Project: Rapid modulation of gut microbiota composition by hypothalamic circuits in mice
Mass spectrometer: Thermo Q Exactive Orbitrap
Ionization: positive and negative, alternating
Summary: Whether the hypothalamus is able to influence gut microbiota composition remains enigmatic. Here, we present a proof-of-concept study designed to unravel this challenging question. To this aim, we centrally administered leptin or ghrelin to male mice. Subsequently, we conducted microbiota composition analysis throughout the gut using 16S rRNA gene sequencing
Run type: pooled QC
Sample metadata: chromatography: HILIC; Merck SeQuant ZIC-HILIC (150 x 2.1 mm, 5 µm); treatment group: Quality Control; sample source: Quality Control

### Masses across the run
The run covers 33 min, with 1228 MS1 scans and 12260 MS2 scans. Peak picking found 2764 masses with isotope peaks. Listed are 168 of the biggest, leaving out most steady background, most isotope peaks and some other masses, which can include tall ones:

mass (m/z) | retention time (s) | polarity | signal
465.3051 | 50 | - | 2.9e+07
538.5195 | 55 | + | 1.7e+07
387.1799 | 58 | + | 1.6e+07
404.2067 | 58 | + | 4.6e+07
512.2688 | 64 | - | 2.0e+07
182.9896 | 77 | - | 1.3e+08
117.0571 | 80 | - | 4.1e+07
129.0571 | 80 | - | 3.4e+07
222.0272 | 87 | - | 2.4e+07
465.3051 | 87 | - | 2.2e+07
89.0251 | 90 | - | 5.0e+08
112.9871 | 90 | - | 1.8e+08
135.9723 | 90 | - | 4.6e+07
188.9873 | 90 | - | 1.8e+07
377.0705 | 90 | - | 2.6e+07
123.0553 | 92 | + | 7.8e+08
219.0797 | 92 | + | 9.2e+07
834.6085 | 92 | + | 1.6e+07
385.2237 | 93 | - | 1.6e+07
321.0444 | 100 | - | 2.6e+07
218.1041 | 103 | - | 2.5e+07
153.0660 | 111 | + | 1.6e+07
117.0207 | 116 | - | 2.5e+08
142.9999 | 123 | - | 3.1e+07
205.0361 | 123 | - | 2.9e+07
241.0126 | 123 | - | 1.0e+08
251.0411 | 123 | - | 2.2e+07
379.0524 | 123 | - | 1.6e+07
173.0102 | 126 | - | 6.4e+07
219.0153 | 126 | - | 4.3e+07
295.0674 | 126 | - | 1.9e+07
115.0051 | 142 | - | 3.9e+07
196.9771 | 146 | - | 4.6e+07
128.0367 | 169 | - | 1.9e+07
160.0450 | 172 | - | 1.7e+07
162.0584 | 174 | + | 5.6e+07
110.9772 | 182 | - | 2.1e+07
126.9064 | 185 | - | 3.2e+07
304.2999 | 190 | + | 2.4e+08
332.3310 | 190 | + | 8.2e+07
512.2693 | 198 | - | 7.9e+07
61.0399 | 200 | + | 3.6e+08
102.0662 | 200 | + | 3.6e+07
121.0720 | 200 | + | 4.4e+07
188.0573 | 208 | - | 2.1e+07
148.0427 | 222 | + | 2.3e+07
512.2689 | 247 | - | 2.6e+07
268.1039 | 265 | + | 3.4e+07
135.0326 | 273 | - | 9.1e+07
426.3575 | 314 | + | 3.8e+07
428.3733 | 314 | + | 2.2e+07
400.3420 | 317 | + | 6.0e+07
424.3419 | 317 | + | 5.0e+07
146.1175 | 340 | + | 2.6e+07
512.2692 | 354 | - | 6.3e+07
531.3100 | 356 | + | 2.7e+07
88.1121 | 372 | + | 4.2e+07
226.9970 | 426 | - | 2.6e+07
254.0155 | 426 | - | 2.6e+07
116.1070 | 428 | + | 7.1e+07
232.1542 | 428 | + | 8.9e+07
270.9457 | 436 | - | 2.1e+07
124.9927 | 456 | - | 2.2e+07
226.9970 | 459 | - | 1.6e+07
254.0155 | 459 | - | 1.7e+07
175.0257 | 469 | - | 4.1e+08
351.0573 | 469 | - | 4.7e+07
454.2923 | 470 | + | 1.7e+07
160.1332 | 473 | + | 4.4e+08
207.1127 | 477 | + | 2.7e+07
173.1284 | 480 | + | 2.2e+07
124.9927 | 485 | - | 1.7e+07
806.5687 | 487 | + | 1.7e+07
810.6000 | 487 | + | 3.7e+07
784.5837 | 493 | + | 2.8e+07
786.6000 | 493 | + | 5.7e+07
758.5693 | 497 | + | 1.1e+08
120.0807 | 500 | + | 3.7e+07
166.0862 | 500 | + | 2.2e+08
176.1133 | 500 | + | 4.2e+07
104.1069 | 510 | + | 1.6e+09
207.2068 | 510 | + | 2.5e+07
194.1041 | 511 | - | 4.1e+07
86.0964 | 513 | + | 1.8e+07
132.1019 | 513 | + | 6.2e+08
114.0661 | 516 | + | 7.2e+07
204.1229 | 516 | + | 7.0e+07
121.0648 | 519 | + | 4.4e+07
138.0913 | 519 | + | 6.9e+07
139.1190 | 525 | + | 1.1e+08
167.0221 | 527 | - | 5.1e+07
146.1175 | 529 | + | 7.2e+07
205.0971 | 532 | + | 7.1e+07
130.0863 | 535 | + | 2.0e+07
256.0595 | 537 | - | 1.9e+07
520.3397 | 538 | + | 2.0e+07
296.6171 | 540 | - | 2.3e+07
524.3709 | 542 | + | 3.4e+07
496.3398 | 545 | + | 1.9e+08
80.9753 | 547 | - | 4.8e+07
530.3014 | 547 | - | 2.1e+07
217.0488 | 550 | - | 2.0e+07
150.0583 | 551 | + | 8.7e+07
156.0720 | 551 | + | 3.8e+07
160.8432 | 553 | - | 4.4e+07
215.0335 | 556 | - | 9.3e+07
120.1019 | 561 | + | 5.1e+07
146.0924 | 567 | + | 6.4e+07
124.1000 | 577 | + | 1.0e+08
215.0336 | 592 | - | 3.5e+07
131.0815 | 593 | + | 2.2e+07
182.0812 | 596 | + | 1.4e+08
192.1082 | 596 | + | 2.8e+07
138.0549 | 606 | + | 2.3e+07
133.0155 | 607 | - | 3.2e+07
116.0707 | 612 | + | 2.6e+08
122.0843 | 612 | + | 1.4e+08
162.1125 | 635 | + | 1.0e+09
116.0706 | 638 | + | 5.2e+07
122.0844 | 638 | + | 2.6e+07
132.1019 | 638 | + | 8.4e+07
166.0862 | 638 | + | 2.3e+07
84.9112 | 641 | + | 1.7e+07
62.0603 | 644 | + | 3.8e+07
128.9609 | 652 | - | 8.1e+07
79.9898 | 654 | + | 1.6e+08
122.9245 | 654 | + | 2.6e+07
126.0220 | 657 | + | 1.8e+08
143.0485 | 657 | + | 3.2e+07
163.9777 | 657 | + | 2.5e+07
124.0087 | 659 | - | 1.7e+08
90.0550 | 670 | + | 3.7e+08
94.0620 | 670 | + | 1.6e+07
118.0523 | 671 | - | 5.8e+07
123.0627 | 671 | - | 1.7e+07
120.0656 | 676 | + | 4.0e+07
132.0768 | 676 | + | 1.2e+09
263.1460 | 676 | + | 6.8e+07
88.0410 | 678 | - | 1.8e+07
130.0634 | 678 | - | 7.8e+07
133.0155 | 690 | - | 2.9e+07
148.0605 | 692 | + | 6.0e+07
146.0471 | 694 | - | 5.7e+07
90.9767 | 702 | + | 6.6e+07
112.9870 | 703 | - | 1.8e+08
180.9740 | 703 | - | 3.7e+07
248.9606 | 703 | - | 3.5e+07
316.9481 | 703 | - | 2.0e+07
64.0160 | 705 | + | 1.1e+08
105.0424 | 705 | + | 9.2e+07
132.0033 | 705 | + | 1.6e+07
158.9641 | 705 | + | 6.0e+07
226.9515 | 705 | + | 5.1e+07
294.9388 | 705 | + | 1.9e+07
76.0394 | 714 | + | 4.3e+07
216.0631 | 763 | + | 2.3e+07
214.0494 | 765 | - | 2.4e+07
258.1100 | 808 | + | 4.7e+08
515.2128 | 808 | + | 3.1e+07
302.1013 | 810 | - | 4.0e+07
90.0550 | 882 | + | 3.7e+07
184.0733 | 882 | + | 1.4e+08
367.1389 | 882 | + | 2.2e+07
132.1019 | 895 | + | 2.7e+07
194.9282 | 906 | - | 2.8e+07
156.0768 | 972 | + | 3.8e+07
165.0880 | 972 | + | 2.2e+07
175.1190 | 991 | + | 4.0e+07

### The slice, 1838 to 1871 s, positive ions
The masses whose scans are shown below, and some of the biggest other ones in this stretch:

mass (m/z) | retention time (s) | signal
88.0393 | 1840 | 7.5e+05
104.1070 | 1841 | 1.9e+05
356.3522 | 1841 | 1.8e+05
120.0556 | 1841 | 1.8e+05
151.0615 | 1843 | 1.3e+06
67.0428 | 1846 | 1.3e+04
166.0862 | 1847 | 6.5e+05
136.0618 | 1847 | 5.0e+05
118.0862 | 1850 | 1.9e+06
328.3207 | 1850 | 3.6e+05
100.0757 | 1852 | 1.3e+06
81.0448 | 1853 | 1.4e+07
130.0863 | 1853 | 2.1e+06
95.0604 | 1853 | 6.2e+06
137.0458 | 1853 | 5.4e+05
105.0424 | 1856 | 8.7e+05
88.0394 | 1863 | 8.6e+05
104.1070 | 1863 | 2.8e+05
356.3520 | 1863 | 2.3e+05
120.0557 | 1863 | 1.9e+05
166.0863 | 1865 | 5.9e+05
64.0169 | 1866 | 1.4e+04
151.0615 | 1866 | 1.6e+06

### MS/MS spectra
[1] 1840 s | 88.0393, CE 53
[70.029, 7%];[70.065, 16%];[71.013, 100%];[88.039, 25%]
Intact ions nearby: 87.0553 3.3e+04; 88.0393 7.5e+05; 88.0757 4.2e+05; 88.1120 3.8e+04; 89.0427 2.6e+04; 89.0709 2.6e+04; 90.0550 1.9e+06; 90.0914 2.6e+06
Composition C3H6NO2+; not identified further.
Assigned peaks:
  70.029 C3H4NO+ loss of H2O
  71.013 C3H3O2+ loss of NH3
  88.039 C3H6NO2+ (precursor)

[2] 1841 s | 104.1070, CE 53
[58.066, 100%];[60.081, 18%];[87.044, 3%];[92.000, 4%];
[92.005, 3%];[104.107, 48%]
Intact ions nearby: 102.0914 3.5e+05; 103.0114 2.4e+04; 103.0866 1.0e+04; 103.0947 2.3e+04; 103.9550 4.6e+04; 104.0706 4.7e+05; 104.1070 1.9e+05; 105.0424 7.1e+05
Composition C5H14NO+; not identified further. Likely class: Organonitrogen compounds.
Assigned peaks:
  58.066 C3H8N+ loss of C2H6O
  60.081 C3H10N+ loss of C2H4O
  104.107 C5H14NO+ (precursor)

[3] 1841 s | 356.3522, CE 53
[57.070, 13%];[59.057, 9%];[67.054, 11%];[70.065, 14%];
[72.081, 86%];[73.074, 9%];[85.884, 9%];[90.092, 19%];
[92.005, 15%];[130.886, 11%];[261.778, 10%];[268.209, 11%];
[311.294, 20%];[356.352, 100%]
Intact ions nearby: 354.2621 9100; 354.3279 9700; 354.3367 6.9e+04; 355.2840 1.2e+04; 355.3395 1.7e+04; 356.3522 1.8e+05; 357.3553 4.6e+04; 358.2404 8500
C22H46NO2+; most likely C22H45NO2 as [M+H]+. No structure assigned. Likely class: Fatty Acyls.
Assigned peaks:
  57.070 C4H9+
  67.054 C5H7+
  70.065 C4H8N+
  72.081 C4H10N+
  90.092 C4H12NO+
  356.352 C22H46NO2+ (precursor)
Candidates for C22H45NO2 [M+H]+, with the chance of each:
  2-(dimethylamino)ethyl octadecanoate, CCCCCCCCCCCCCCCCCC(=O)OCCN(C)C: 0.28
  1-(dimethylamino)ethyl octadecanoate, CCCCCCCCCCCCCCCCCC(=O)OC(C)N(C)C: 0.04
  other: 0.68

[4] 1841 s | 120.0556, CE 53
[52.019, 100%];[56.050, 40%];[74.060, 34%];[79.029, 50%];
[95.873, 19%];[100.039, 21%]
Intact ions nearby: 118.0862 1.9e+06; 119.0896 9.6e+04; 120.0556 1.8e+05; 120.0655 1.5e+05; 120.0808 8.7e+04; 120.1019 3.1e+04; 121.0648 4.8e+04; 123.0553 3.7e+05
Composition C6H6N3+; not identified further.
Assigned peaks:
  52.019 C3H2N+ loss of C3H4N2
  79.029 C4H3N2+ loss of C2H3N

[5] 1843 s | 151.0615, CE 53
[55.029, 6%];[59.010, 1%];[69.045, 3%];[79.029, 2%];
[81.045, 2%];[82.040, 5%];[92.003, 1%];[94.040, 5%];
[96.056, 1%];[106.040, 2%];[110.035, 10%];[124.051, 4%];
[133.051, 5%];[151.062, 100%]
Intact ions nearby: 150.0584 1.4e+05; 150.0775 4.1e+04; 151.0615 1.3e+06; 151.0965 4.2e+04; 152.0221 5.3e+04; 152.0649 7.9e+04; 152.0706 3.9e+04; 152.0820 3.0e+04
Level 3: related to the [M+H]+ ion of Hypoxanthine, O=c1[nH]cnc2[nH]cnc12, with +CH2 (+14.0157 Da). (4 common, 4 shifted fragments) Likely C6H6N4O, observed as [M+H]+. The scaffold is a hypothesis.
Assigned peaks:
  55.029 C2H3N2+ loss of C4H4N2O
  69.045 C3H5N2+ loss of C3H2N2O
  79.029 C4H3N2+ loss of C2H4N2O
  81.045 C4H5N2+ loss of C2H2N2O
  82.040 C3H4N3+ loss of C3H3NO
  94.040 C4H4N3+ loss of C2H3NO
  96.056 C4H6N3+ loss of C2HNO
  106.040 C5H4N3+ loss of CH3NO
  110.035 C4H4N3O+ loss of C2H3N
  124.051 C5H6N3O+ loss of HCN
  133.051 C6H5N4+ loss of H2O
  151.062 C6H7N4O+ (precursor)

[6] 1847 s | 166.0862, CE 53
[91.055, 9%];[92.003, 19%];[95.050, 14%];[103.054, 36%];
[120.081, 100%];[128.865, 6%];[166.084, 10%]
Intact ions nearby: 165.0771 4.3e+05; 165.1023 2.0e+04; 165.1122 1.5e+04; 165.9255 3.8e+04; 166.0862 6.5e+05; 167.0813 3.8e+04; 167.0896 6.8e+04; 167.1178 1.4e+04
Best structure, with high confidence: Phenylalanine, NC(Cc1ccccc1)C(=O)O (C9H11NO2, [M+H]+). Likely class: Carboxylic acids and derivatives.
Assigned peaks:
  91.055 C7H7+ benzyl/tropylium
  95.050 C6H7O+ loss of C3H5NO
  103.054 C8H7+ loss of CH5NO2
  120.081 C8H10N+ phenylalanine immonium
Candidates for C9H11NO2 [M+H]+, with the chance of each:
  Phenylalanine, NC(Cc1ccccc1)C(=O)O: 0.93
  other: 0.07

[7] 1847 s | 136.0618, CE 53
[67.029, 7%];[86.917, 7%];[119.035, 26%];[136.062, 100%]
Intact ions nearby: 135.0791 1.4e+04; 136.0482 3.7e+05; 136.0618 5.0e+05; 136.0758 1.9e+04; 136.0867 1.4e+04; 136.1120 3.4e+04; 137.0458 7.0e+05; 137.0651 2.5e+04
Composition C5H6N5+; not identified further.
Assigned peaks:
  67.029 C3H3N2+ loss of C2H3N3
  119.035 C5H3N4+ loss of NH3
  136.062 C5H6N5+ (precursor)

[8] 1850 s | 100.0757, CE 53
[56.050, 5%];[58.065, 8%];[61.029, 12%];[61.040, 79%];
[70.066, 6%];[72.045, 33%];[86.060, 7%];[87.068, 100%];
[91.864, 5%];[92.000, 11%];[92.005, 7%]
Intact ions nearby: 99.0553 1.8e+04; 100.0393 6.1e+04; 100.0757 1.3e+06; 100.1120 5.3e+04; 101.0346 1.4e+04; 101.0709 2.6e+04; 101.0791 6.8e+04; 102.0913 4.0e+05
Composition C5H10NO+; not identified further.
Assigned peaks:
  56.050 C3H6N+ loss of C2H4O
  58.065 C3H8N+ loss of C2H2O
  70.066 C4H8N+ loss of CH2O
  72.045 C3H6NO+ loss of C2H4
  86.060 C4H8NO+ loss of CH2

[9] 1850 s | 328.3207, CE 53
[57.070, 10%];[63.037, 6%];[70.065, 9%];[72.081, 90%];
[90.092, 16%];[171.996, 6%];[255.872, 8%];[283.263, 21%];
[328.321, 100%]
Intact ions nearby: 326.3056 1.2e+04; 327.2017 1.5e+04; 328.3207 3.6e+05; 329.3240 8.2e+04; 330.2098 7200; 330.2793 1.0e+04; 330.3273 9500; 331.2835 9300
C20H42NO2+; most likely C20H41NO2 as [M+H]+. No structure assigned. Likely class: Fatty Acyls.
Assigned peaks:
  57.070 C4H9+
  70.065 C4H8N+
  72.081 C4H10N+
  90.092 C4H12NO+
  283.263 C18H35O2+ loss of C2H7N
  328.321 C20H42NO2+ (precursor)
Candidates for C20H41NO2 [M+H]+, with the chance of each:
  2-(dimethylamino)ethyl hexadecanoate, CCCCCCCCCCCCCCCC(=O)OCCN(C)C: 0.16
  1-(dimethylamino)ethyl hexadecanoate, CCCCCCCCCCCCCCCC(=O)OC(C)N(C)C: 0.09
  other: 0.75

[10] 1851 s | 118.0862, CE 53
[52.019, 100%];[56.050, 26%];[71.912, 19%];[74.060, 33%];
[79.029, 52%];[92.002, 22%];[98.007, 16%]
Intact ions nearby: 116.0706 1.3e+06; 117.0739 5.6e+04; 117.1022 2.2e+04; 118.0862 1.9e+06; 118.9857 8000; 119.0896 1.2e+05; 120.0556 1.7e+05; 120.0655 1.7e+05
Composition C5H12NO2+; not identified further.
Assigned peaks:
  52.019 C3H2N+
  56.050 C3H6N+ loss of C2H6O2
  74.060 C3H8NO+ loss of C2H4O

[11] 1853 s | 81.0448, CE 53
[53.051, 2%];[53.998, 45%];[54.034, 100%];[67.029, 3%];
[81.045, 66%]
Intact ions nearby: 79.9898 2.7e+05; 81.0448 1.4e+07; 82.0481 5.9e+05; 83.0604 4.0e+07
C4H5N2+; most likely C4H4N2 as [M+H]+. No structure assigned.
Assigned peaks:
  54.034 C3H4N+ loss of HCN
  81.045 C4H5N2+ (precursor)

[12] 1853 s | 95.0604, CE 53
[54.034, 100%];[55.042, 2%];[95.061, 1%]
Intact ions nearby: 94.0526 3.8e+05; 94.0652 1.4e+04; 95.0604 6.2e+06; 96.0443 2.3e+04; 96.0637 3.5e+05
Composition C5H7N2+; not identified further.
Assigned peaks:
  54.034 C3H4N+ loss of C2H3N
  95.061 C5H7N2+ (precursor)

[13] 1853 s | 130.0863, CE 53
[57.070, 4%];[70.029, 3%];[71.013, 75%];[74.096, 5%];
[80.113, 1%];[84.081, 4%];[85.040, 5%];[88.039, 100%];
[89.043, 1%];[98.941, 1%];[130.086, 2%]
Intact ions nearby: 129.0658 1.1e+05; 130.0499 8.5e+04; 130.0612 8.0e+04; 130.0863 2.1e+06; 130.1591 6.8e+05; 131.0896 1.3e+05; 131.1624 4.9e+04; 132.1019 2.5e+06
C6H12NO2+; most likely C6H11NO2 as [M+H]+. No structure assigned.
Assigned peaks:
  57.070 C4H9+ loss of C2H3NO2
  71.013 C3H3O2+ loss of C3H9N
  74.096 C4H12N+ loss of C2O2
  84.081 C5H10N+ loss of CH2O2
  88.039 C3H6NO2+ loss of C3H6
  130.086 C6H12NO2+ (precursor)
Candidates for C6H11NO2 [M+H]+, with the chance of each:
  CC(C)NC(=O)C=CO (in silico): 0.09
  3-propoxyprop-2-enamide, CCCOC=CC(N)=O: 0.03
  3-hydroxy-N-propylprop-2-enamide, CCCNC(=O)C=CO: 0.03
  other: 0.85

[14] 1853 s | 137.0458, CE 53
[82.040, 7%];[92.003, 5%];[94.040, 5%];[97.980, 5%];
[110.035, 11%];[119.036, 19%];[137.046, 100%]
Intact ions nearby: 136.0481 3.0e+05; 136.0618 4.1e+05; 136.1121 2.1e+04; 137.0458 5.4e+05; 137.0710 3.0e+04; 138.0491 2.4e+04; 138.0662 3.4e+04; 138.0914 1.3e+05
C5H5N4O+; most likely C5H4N4O as [M+H]+. No structure assigned.
Assigned peaks:
  82.040 C3H4N3+ loss of C2HNO
  94.040 C4H4N3+ loss of HNCO
  110.035 C4H4N3O+ loss of HCN
  119.036 C5H3N4+ loss of H2O
  137.046 C5H5N4O+ (precursor)
Candidates for C5H4N4O [M+H]+, with the chance of each:
  Hypoxanthine, Oc1ncnc2nc[nH]c12: 0.33
  Allopurinol, Oc1ncnc2n[nH]cc12: 0.04
  other: 0.63

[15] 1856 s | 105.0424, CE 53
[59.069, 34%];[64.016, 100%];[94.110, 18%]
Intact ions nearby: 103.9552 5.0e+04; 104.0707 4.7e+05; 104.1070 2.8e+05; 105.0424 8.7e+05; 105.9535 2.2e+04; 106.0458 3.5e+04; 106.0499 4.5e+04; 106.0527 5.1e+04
Composition C4H6N2Na+; not identified further. Another ion of the same compound would help confirm this.
Assigned peaks:
  64.016 C2H3NNa+ loss of C2H3N

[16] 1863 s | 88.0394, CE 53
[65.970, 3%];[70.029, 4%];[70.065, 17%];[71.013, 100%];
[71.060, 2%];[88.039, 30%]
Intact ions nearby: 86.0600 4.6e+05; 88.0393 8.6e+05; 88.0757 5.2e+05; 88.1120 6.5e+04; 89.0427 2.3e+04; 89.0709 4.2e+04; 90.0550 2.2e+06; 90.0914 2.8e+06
Composition C3H6NO2+; not identified further.
Assigned peaks:
  70.029 C3H4NO+ loss of H2O
  71.013 C3H3O2+ loss of NH3
  88.039 C3H6NO2+ (precursor)

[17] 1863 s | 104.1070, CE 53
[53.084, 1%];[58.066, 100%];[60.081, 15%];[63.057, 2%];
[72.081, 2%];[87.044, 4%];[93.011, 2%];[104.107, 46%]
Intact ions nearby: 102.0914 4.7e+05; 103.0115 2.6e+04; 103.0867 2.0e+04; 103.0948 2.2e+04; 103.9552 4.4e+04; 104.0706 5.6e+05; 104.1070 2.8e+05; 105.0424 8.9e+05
Composition C5H14NO+; not identified further. Likely class: Organonitrogen compounds.
Assigned peaks:
  58.066 C3H8N+ loss of C2H6O
  60.081 C3H10N+ loss of C2H4O
  104.107 C5H14NO+ (precursor)

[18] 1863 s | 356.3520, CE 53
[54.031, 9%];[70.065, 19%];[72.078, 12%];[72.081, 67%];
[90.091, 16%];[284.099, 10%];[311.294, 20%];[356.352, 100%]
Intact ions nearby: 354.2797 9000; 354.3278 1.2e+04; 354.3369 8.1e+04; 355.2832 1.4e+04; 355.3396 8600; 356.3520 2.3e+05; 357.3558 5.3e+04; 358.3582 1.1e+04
Composition C22H46NO2+; not identified further.
Assigned peaks:
  70.065 C4H8N+
  72.081 C4H10N+
  90.091 C4H12NO+
  311.294 C20H39O2+ loss of C2H7N
  356.352 C22H46NO2+ (precursor)

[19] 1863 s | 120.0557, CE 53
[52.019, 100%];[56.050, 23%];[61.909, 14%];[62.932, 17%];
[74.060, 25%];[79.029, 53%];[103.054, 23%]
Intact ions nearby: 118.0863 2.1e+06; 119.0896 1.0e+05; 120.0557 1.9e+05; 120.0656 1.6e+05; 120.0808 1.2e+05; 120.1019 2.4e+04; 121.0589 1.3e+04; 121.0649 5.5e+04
Composition C6H6N3+; not identified further.
Assigned peaks:
  52.019 C3H2N+ loss of C3H4N2
  79.029 C4H3N2+ loss of C2H3N

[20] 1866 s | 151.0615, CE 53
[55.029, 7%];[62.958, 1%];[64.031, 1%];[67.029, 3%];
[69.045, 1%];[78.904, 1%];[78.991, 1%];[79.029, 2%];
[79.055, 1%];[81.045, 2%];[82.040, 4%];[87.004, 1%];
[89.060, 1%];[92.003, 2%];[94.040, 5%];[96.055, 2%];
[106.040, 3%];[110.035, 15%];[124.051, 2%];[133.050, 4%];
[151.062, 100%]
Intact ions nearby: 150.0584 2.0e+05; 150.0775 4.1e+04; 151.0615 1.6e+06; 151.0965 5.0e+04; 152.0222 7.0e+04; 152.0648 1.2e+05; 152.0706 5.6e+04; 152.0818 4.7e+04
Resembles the [M+H]+ spectrum of Hypoxanthine (O=c1[nH]cnc2[nH]cnc12, m/z 137.0458); the precursor differs by +CH2. 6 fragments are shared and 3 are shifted. Likely C6H6N4O, observed as [M+H]+. The formula is firmer than the structure.
Assigned peaks:
  55.029 C2H3N2+ loss of C4H4N2O
  67.029 C3H3N2+ loss of C3H4N2O
  69.045 C3H5N2+ loss of C3H2N2O
  79.029 C4H3N2+ loss of C2H4N2O
  81.045 C4H5N2+ loss of C2H2N2O
  82.040 C3H4N3+ loss of C3H3NO
  94.040 C4H4N3+ loss of C2H3NO
  96.055 C4H6N3+ loss of C2HNO
  106.040 C5H4N3+ loss of CH3NO
  110.035 C4H4N3O+ loss of C2H3N
  124.051 C5H6N3O+ loss of HCN
  133.050 C6H5N4+ loss of H2O
  151.062 C6H7N4O+ (precursor)

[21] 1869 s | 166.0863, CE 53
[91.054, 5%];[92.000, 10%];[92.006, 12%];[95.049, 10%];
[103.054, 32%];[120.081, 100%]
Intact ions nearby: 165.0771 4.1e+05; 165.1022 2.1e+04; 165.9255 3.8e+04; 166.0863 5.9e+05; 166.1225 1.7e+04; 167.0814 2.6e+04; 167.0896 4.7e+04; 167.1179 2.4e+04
Best structure, with high confidence: Phenylalanine, NC(Cc1ccccc1)C(=O)O (C9H11NO2, [M+H]+). Likely class: Carboxylic acids and derivatives.
Assigned peaks:
  91.054 C7H7+ benzyl/tropylium
  95.049 C6H7O+ loss of C3H5NO
  103.054 C8H7+ loss of CH5NO2
  120.081 C8H10N+ phenylalanine immonium
Candidates for C9H11NO2 [M+H]+, with the chance of each:
  Phenylalanine, NC(Cc1ccccc1)C(=O)O: 0.94
  other: 0.06

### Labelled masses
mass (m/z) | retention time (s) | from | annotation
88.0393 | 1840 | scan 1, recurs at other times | C3H6NO2+ (perhaps background, or a peak's tail)
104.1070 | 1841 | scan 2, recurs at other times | C5H14NO+ (perhaps background, or a peak's tail)
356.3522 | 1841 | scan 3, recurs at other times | probably C22H45NO2 [M+H]+ (perhaps background, or a peak's tail)
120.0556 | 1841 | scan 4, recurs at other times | C6H6N3+ (perhaps background, or a peak's tail)
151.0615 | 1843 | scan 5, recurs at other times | probably C6H6N4O [M+H]+ (perhaps background, or a peak's tail)
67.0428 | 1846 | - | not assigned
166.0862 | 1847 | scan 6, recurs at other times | Phenylalanine, C9H11NO2 [M+H]+ (perhaps background, or a peak's tail)
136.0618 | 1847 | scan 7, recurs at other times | C5H6N5+ (perhaps background, or a peak's tail)
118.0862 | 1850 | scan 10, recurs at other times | C5H12NO2+ (perhaps background, or a peak's tail)
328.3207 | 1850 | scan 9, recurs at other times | probably C20H41NO2 [M+H]+ (perhaps background, or a peak's tail)
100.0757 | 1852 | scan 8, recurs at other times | C5H10NO+ (perhaps background, or a peak's tail)
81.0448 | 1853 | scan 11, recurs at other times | probably C4H4N2 [M+H]+ (perhaps background, or a peak's tail)
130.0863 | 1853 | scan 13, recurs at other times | probably C6H11NO2 [M+H]+ (perhaps background, or a peak's tail)
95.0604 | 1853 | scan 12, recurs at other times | C5H7N2+ (perhaps background, or a peak's tail)
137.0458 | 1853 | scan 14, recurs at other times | probably C5H4N4O [M+H]+ (perhaps background, or a peak's tail)
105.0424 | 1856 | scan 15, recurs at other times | probably C4H6N2Na+ (perhaps background, or a peak's tail)
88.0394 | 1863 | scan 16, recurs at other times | C3H6NO2+ (perhaps background, or a peak's tail)
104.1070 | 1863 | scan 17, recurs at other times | C5H14NO+ (perhaps background, or a peak's tail)
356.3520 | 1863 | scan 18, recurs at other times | C22H46NO2+ (perhaps background, or a peak's tail)
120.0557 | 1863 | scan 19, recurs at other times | C6H6N3+ (perhaps background, or a peak's tail)
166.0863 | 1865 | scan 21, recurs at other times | Phenylalanine, C9H11NO2 [M+H]+ (perhaps background, or a peak's tail)
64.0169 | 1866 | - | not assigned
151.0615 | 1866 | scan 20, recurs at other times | probably C6H6N4O [M+H]+ (perhaps background, or a peak's tail)